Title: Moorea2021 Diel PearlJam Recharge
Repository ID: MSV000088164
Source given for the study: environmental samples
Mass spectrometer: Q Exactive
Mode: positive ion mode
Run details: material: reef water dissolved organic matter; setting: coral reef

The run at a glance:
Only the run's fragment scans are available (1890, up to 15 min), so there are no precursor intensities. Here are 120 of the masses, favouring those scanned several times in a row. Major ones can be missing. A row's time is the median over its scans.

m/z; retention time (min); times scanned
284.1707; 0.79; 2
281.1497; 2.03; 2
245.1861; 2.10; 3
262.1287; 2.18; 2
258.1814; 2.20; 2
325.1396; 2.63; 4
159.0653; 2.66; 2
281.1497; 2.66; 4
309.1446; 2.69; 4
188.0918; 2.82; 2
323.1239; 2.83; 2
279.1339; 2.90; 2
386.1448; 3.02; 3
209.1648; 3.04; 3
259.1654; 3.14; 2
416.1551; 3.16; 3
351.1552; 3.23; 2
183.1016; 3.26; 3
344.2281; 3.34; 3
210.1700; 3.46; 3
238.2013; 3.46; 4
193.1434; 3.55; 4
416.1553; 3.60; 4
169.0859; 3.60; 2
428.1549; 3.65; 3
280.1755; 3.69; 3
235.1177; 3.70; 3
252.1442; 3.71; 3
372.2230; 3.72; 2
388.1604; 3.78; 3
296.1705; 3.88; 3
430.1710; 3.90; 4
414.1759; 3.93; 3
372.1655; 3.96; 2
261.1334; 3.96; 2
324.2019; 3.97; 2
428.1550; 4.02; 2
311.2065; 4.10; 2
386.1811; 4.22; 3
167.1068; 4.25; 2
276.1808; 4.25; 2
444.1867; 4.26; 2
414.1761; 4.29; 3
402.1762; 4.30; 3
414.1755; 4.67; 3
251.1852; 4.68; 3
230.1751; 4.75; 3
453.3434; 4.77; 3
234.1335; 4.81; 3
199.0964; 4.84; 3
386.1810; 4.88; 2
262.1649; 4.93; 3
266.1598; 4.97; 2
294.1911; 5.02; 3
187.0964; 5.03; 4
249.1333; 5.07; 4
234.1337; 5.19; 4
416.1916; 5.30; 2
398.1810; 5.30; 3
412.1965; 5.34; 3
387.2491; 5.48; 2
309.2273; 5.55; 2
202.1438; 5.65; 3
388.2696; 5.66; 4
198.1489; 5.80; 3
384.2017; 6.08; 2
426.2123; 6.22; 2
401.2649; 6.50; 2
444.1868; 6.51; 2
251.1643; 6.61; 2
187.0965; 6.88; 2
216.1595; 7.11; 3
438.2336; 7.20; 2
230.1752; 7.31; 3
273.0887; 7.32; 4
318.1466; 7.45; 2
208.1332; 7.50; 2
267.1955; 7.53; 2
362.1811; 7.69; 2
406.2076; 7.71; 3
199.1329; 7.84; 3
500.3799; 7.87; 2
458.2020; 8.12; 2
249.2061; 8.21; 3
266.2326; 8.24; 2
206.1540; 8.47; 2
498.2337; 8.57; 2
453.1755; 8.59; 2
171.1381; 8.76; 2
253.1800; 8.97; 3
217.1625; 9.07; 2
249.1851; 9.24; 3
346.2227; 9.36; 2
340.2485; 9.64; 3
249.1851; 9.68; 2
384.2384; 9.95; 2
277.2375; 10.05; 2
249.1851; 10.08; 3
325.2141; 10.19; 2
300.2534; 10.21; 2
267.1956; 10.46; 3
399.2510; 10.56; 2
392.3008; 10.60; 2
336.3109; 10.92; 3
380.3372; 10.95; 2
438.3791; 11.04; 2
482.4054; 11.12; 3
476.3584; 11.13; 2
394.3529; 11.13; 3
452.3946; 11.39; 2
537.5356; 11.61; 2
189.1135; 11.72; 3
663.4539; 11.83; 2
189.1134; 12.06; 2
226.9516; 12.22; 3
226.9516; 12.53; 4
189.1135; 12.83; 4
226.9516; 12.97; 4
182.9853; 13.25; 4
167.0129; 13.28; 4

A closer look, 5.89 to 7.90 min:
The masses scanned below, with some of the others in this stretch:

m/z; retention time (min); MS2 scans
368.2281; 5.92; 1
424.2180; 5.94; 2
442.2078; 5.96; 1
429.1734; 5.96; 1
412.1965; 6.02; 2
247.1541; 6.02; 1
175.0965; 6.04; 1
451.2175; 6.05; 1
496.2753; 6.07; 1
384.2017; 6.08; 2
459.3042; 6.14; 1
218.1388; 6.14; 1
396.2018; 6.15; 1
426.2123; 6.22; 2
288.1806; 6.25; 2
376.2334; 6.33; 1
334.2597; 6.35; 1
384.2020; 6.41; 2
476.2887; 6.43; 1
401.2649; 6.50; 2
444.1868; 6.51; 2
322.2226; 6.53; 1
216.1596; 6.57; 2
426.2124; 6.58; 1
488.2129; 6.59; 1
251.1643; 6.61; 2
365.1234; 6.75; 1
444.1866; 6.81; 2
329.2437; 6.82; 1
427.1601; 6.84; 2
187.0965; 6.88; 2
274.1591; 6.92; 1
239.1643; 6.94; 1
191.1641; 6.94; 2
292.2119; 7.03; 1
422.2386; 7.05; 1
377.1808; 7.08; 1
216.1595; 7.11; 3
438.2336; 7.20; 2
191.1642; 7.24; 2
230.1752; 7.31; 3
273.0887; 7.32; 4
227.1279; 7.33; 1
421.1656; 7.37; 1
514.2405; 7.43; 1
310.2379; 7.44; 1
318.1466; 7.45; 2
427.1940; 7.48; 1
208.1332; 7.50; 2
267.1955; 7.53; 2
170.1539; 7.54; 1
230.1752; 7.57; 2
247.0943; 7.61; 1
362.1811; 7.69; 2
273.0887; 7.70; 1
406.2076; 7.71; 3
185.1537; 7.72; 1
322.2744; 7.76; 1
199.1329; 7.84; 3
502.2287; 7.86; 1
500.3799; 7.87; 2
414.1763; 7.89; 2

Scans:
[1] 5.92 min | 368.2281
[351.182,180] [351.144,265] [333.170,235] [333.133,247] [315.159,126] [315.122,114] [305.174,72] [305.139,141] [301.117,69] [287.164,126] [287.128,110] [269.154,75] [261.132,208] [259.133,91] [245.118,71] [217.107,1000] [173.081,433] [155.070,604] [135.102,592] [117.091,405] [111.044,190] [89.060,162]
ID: Ion formula C16H34NO8+; adduct and structure open. Much of the strong signal is not assigned to this ion.

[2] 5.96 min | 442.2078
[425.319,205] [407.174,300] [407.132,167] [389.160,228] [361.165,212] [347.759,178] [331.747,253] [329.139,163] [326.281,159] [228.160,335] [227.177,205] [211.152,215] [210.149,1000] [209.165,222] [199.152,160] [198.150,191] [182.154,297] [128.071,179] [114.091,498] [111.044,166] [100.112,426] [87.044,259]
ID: Ion formula probably C21H32NO9+. Confidence 0.53.
Peak formulas, by exact mass: 389.160 = C21H25O7+; 361.165 = C20H25O6+; 329.139 = C19H21O5+; 228.160 = C12H22NO3+; 210.149 = C12H20NO2+; 198.150 = C11H20NO2+; 182.154 = C11H20NO+; 111.044 = C6H7O2+; 87.044 = C4H7O2+

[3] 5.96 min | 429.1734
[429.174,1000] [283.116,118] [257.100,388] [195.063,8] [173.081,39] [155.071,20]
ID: [M+Na]+ of C18H30O10; a weak lead is O=C(O)CCCCC(=O)OCCOCCOCCOC(=O)CCCCC(=O)O or something close to it. Confidence 0.51.
Peak formulas, by exact mass: 429.174 = precursor; 283.116 = C12H20NaO6+; 257.100 = C10H18NaO6+; 173.081 = C8H13O4+; 155.071 = C8H11O3+
Candidates for C18H30O10 [M+Na]+, with the chance of each: O=C(O)CCCCC(=O)OCCOCCOCCOC(=O)CCCCC(=O)O (0.38); none of these (0.62)

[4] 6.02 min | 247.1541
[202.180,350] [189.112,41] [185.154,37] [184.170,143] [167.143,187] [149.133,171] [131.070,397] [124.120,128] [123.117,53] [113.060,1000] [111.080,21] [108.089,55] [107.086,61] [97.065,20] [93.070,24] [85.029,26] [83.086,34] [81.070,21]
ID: C12H23O5+; most likely C12H22O5 as [M+H]+. No structure assigned. Confidence 0.77.
Peak formulas, by exact mass: 189.112 = C9H17O4+; 167.143 = C11H19O+; 149.133 = C11H17+; 131.070 = C6H11O3+; 123.117 = C9H15+; 113.060 = C6H9O2+; 107.086 = C8H11+

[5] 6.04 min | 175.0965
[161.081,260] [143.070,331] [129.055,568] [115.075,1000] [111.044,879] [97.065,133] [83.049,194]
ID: Likely Dimethyl adipate, COC(=O)CCCCC(=O)OC (C8H14O4, [M+H]+). Confidence 0.75.
Peak formulas, by exact mass: 161.081 = C7H13O4+; 143.070 = C7H11O3+; 129.055 = C6H9O3+; 115.075 = C6H11O2+ (*CCCCC(=O)OC); 111.044 = C6H7O2+; 97.065 = C6H9O+; 83.049 = C5H7O+
Candidates for C8H14O4 [M+H]+, with the chance of each: Dimethyl adipate, COC(=O)CCCCC(=O)OC (0.75); none of these (0.25)

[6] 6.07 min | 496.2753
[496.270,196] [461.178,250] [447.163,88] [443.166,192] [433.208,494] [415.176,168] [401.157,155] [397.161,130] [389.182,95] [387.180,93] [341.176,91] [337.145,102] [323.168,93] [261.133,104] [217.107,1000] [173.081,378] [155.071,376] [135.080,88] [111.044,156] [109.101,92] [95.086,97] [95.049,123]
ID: C22H42NO11+; most likely C22H38O11 as [M+NH4]+. No structure assigned. This scan alone may not settle the call. Confidence 0.78.
Peak formulas, by exact mass: 496.270 = precursor; 433.208 = C20H33O10+; 261.133 = C12H21O6+; 217.107 = C10H17O5+; 173.081 = C8H13O4+; 155.071 = C8H11O3+; 135.080 = C9H11O+; 111.044 = C6H7O2+; 109.101 = C8H13+; 95.086 = C7H11+; 95.049 = C6H7O+

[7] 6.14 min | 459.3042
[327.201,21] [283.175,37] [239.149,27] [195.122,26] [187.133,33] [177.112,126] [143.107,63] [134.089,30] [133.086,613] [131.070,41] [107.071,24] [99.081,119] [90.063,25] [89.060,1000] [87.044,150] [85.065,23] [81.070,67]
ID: Small ions: 143.107 C8H15O2+, 133.086 C6H13O3+, 99.081 C6H11O+, 89.060 C4H9O2+, 87.044 C4H7O2+, 81.070 C6H9+. Possible markers: 133.086 (polyethylene glycol unit), 89.060 (polyethylene glycol unit).

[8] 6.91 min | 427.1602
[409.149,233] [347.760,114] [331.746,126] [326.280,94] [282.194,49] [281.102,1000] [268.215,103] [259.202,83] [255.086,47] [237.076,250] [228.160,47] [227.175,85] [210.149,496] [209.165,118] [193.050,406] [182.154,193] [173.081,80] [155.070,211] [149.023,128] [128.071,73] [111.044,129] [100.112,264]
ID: Ion formula probably C20H27O10+. Confidence 0.64.
Peak formulas, by exact mass: 409.149 = C20H25O9+; 281.102 = C14H17O6+; 255.086 = C12H15O6+; 237.076 = C12H13O5+; 193.050 = C10H9O4+; 173.081 = C8H13O4+; 155.070 = C8H11O3+; 149.023 = C8H5O3+; 111.044 = C6H7O2+

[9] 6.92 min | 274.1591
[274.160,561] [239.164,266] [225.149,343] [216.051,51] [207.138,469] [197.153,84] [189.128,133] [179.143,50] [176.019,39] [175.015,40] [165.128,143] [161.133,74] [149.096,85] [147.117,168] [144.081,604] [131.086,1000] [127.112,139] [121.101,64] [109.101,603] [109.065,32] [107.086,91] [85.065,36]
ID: C20H20N+; most likely C20H19N as [M+H]+. No structure assigned. Confidence 0.88.
Peak formulas, by exact mass: 274.160 = precursor; 147.117 = C11H15+; 144.081 = C10H10N+; 131.086 = C10H11+; 121.101 = C9H13+; 109.101 = C8H13+; 107.086 = C8H11+

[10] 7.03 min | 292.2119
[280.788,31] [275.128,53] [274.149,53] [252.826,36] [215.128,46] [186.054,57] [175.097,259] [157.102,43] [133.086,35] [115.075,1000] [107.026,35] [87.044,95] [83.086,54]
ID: Ion formula probably C14H30NO5+. Confidence 0.68.
Peak formulas, by exact mass: 215.128 = C11H19O4+; 175.097 = C8H15O4+; 157.102 = C12H13+; 115.075 = C6H11O2+; 87.044 = C4H7O2+; 83.086 = C6H11+

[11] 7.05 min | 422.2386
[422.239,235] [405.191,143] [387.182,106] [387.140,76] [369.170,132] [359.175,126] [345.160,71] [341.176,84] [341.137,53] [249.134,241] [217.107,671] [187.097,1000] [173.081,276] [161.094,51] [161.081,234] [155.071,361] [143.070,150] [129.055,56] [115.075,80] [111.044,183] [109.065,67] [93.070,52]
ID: C19H36NO9+; most likely C19H32O9 as [M+NH4]+. No structure assigned. Confidence 0.85.
Peak formulas, by exact mass: 422.239 = precursor; 249.134 = C11H21O6+; 217.107 = C10H17O5+; 187.097 = C9H15O4+; 173.081 = C8H13O4+; 161.081 = C7H13O4+; 155.071 = C8H11O3+; 143.070 = C7H11O3+; 129.055 = C6H9O3+; 115.075 = C6H11O2+; 111.044 = C6H7O2+; 109.065 = C7H9O+; 93.070 = C7H9+

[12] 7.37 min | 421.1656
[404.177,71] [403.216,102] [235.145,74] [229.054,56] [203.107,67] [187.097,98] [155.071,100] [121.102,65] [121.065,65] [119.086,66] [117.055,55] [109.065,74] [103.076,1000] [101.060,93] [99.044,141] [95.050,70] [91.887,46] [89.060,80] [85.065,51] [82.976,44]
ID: Tentative formulas, best first: C25H25O6+ 0.21. Small ions: 155.071 C8H11O3+, 121.102 C9H13+, 121.065 C8H9O+, 119.086 C9H11+, 117.055 C5H9O3+, 109.065 C7H9O+, 103.076 C5H11O2+, 101.060 C5H9O2+, 99.044 C5H7O2+, 95.050 C6H7O+, 89.060 C4H9O2+, 85.065 C5H9O+.

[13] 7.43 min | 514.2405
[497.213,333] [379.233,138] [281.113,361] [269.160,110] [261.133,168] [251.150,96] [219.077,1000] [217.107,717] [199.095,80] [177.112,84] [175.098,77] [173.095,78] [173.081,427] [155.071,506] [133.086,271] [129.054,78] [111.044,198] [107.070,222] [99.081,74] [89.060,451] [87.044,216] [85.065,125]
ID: C23H36N3O10+; most likely C23H32N2O10 as [M+NH4]+. No structure assigned. Confidence 0.86.
Peak formulas, by exact mass: 497.213 = C23H33N2O10+; 281.113 = C13H17N2O5+; 269.160 = C11H25O7+; 261.133 = C12H21O6+; 251.150 = C11H23O6+; 219.077 = C11H11N2O3+; 217.107 = C10H17O5+; 177.112 = C8H17O4+; 175.098 = C8H15O4+; 173.081 = C8H13O4+; 155.071 = C8H11O3+; 133.086 = C6H13O3+; 129.054 = C6H9O3+; 111.044 = C6H7O2+; 107.070 = C4H11O3+; 99.081 = C6H11O+; 89.060 = C4H9O2+; 87.044 = C4H7O2+; 85.065 = C5H9O+

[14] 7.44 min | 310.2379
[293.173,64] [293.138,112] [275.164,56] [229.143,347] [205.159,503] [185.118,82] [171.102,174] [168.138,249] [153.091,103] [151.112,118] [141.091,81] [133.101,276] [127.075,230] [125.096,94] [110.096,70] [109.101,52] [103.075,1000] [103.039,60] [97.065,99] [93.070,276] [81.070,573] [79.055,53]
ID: Ion formula C18H32NO3+; adduct and structure open. Confidence 0.98.
Peak formulas, by exact mass: 205.159 = C14H21O+; 185.118 = C10H17O3+; 171.102 = C9H15O3+; 168.138 = C10H18NO+; 153.091 = C9H13O2+; 151.112 = C10H15O+; 141.091 = C8H13O2+; 133.101 = C10H13+; 127.075 = C7H11O2+; 125.096 = C8H13O+; 109.101 = C8H13+; 103.075 = C5H11O2+; 103.039 = C4H7O3+; 97.065 = C6H9O+; 93.070 = C7H9+; 81.070 = C6H9+; 79.055 = C6H7+

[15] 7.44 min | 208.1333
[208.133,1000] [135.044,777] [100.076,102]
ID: Ion formula C12H18NO2+; adduct and structure open. Confidence 1.00. Likely class: Benzene and substituted derivatives.
Peak formulas, by exact mass: 208.133 = precursor; 135.044 = C8H7O2+; 100.076 = C5H10NO+

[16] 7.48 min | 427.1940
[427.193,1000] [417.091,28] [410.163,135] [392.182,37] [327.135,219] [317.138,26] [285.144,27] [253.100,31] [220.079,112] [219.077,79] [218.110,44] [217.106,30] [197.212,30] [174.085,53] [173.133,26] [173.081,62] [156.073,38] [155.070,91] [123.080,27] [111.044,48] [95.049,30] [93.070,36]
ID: Ion formula probably C19H32NaO9+. This ion alone may not settle the call.

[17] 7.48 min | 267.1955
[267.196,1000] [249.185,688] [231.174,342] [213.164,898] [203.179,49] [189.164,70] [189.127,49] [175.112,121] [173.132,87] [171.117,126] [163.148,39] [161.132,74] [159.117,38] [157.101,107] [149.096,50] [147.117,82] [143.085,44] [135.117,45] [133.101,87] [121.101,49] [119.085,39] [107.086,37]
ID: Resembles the [M+H-H2O]+ spectrum of aphidicolin (CC1(CO)C(O)CCC2(C)C1CCC1CC3CC12CCC3(O)CO, m/z 321.2424); the precursor differs by -C4H6. That gives C16H27O3+. Treat the relationship as a lead only.
Peak formulas, by exact mass: 267.196 = precursor; 249.185 = C16H25O2+; 231.174 = C16H23O+; 213.164 = C16H21+; 203.179 = C15H23+; 189.127 = C13H17O+; 173.132 = C13H17+; 171.117 = C13H15+; 161.132 = C12H17+; 149.096 = C10H13O+; 147.117 = C11H15+; 143.085 = C11H11+; 135.117 = C10H15+; 133.101 = C10H13+; 121.101 = C9H13+; 119.085 = C9H11+; 107.086 = C8H11+

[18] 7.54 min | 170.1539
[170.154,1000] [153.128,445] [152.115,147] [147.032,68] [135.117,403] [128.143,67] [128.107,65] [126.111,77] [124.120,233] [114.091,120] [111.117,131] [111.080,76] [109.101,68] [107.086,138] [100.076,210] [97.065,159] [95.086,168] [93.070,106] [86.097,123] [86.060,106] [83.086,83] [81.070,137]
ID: Ion formula C10H20NO+; adduct and structure open. Confidence 1.00.
Peak formulas, by exact mass: 170.154 = precursor; 153.128 = C10H17O+; 135.117 = C10H15+; 128.143 = C8H18N+; 128.107 = C7H14NO+; 114.091 = C6H12NO+; 111.117 = C8H15+; 111.080 = C7H11O+; 109.101 = C8H13+; 107.086 = C8H11+; 100.076 = C5H10NO+; 97.065 = C6H9O+; 95.086 = C7H11+; 93.070 = C7H9+; 86.097 = C5H12N+; 86.060 = C4H8NO+; 83.086 = C6H11+; 81.070 = C6H9+

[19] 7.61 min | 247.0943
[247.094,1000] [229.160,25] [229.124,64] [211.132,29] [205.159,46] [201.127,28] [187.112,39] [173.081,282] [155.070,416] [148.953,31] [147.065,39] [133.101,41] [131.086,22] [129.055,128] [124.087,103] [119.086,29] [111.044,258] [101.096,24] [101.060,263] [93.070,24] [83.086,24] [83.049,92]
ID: Ion formula probably C12H16NaO4+. Confidence 0.56.
Peak formulas, by exact mass: 247.094 = precursor; 173.081 = C8H13O4+; 155.070 = C8H11O3+; 147.065 = C6H11O4+; 133.101 = C10H13+; 131.086 = C10H11+; 129.055 = C6H9O3+; 119.086 = C9H11+; 111.044 = C6H7O2+; 101.096 = C6H13O+; 101.060 = C5H9O2+; 93.070 = C7H9+; 83.086 = C6H11+; 83.049 = C5H7O+

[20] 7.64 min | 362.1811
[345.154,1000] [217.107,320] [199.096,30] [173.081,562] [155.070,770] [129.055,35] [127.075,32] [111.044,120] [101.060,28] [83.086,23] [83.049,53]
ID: Ion formula C16H28NO8+; adduct and structure open. Confidence 0.99.
Peak formulas, by exact mass: 345.154 = C16H25O8+; 217.107 = C10H17O5+; 173.081 = C8H13O4+; 155.070 = C8H11O3+; 111.044 = C6H7O2+; 83.049 = C5H7O+

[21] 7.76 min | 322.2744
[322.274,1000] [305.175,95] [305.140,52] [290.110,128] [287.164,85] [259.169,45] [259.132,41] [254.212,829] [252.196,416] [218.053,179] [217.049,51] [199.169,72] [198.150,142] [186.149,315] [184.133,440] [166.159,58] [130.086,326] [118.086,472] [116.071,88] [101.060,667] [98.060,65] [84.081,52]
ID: C20H36NO2+; most likely C20H35NO2 as [M+H]+. No structure assigned. Confidence 0.88.
Peak formulas, by exact mass: 322.274 = precursor; 254.212 = C15H28NO2+; 252.196 = C15H26NO2+; 199.169 = C12H23O2+; 198.150 = C11H20NO2+; 186.149 = C10H20NO2+; 184.133 = C10H18NO2+; 166.159 = C11H20N+; 130.086 = C6H12NO2+; 118.086 = C5H12NO2+; 116.071 = C5H10NO2+; 101.060 = C5H9O2+; 98.060 = C5H8NO+; 84.081 = C5H10N+

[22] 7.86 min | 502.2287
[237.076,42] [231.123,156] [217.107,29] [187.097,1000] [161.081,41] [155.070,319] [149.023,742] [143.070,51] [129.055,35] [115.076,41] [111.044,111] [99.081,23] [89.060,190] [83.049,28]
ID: C23H36NO11+; most likely C23H32O11 as [M+NH4]+. No structure assigned. Confidence 0.88.
Peak formulas, by exact mass: 237.076 = C12H13O5+; 231.123 = C11H19O5+; 187.097 = C9H15O4+; 161.081 = C7H13O4+; 155.070 = C8H11O3+; 149.023 = C8H5O3+; 143.070 = C7H11O3+; 115.076 = C6H11O2+; 111.044 = C6H7O2+; 89.060 = C4H9O2+

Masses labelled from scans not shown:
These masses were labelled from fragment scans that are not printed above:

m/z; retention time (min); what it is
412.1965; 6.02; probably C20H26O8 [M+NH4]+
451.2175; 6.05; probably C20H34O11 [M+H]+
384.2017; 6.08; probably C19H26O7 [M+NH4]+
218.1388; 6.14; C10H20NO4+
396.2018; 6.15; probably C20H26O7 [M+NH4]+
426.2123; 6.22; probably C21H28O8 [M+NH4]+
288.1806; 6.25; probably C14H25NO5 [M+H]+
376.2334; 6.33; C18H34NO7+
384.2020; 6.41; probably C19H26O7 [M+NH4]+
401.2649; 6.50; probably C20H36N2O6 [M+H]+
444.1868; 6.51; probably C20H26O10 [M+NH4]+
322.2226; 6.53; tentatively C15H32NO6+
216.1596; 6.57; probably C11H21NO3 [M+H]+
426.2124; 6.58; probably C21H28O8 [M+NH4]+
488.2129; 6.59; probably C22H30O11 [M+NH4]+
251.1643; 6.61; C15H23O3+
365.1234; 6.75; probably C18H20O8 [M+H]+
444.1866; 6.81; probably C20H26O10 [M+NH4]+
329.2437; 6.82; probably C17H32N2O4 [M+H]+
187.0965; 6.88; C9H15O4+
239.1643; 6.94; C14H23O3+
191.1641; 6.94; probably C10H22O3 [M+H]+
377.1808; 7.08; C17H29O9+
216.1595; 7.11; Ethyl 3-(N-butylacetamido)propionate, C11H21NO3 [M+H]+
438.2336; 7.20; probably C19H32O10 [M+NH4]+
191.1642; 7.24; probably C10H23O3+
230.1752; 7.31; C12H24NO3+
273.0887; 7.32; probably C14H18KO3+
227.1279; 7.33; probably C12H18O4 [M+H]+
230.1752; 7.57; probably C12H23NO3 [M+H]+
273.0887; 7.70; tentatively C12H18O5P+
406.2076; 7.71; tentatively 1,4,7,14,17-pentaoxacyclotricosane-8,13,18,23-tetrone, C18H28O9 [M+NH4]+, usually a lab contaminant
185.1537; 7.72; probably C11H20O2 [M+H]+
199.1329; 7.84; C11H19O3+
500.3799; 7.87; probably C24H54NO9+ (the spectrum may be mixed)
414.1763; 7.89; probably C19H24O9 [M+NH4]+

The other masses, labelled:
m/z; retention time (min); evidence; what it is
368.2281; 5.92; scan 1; probably C16H34NO8+ (the spectrum may be mixed)
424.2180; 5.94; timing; probably [M+NH4]+ of the molecule that gives 429.1734 (tentatively O=C(O)CCCCC(=O)OCCOCCOCCOC(=O)CCCCC(=O)O or an isomer), usually a lab contaminant
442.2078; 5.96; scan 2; tentatively C21H32NO9+
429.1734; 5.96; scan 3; tentatively O=C(O)CCCCC(=O)OCCOCCOCCOC(=O)CCCCC(=O)O or an isomer, C18H30O10 [M+Na]+, usually a lab contaminant
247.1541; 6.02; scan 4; probably C12H22O5 [M+H]+
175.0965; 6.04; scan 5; likely Dimethyl adipate, C8H14O4 [M+H]+, usually a lab contaminant
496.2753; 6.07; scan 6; probably C22H38O11 [M+NH4]+
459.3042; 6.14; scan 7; unknown
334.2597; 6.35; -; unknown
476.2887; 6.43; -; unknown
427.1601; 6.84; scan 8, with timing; probably [M+H]+ of the molecule that gives 444.1866 (C20H26O10)
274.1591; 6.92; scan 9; probably C20H19N [M+H]+
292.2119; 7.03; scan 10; tentatively C14H30NO5+
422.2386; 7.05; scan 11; probably C19H32O9 [M+NH4]+
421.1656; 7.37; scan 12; unknown
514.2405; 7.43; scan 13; probably C23H32N2O10 [M+NH4]+
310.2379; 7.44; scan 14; C18H32NO3+
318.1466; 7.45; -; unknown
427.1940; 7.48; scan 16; tentatively C19H32NaO9+
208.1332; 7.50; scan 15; C12H18NO2+
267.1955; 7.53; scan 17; C16H27O3+
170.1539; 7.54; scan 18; C10H20NO+
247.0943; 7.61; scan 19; tentatively C12H16NaO4+
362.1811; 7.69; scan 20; C16H28NO8+
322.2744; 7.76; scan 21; probably C20H35NO2 [M+H]+
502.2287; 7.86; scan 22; probably C23H32O11 [M+NH4]+

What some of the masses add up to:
- At 5.96 min, 2 masses probably come from one molecule, tentatively O=C(O)CCCCC(=O)OCCOCCOCCOC(=O)CCCCC(=O)O or an isomer (C18H30O10), usually a lab contaminant: 429.1734 [M+Na]+ and 424.2180 [M+NH4]+.
- At 6.81 min, 2 masses probably come from one molecule, C20H26O10: 444.1866 [M+NH4]+ and 427.1601 [M+H]+.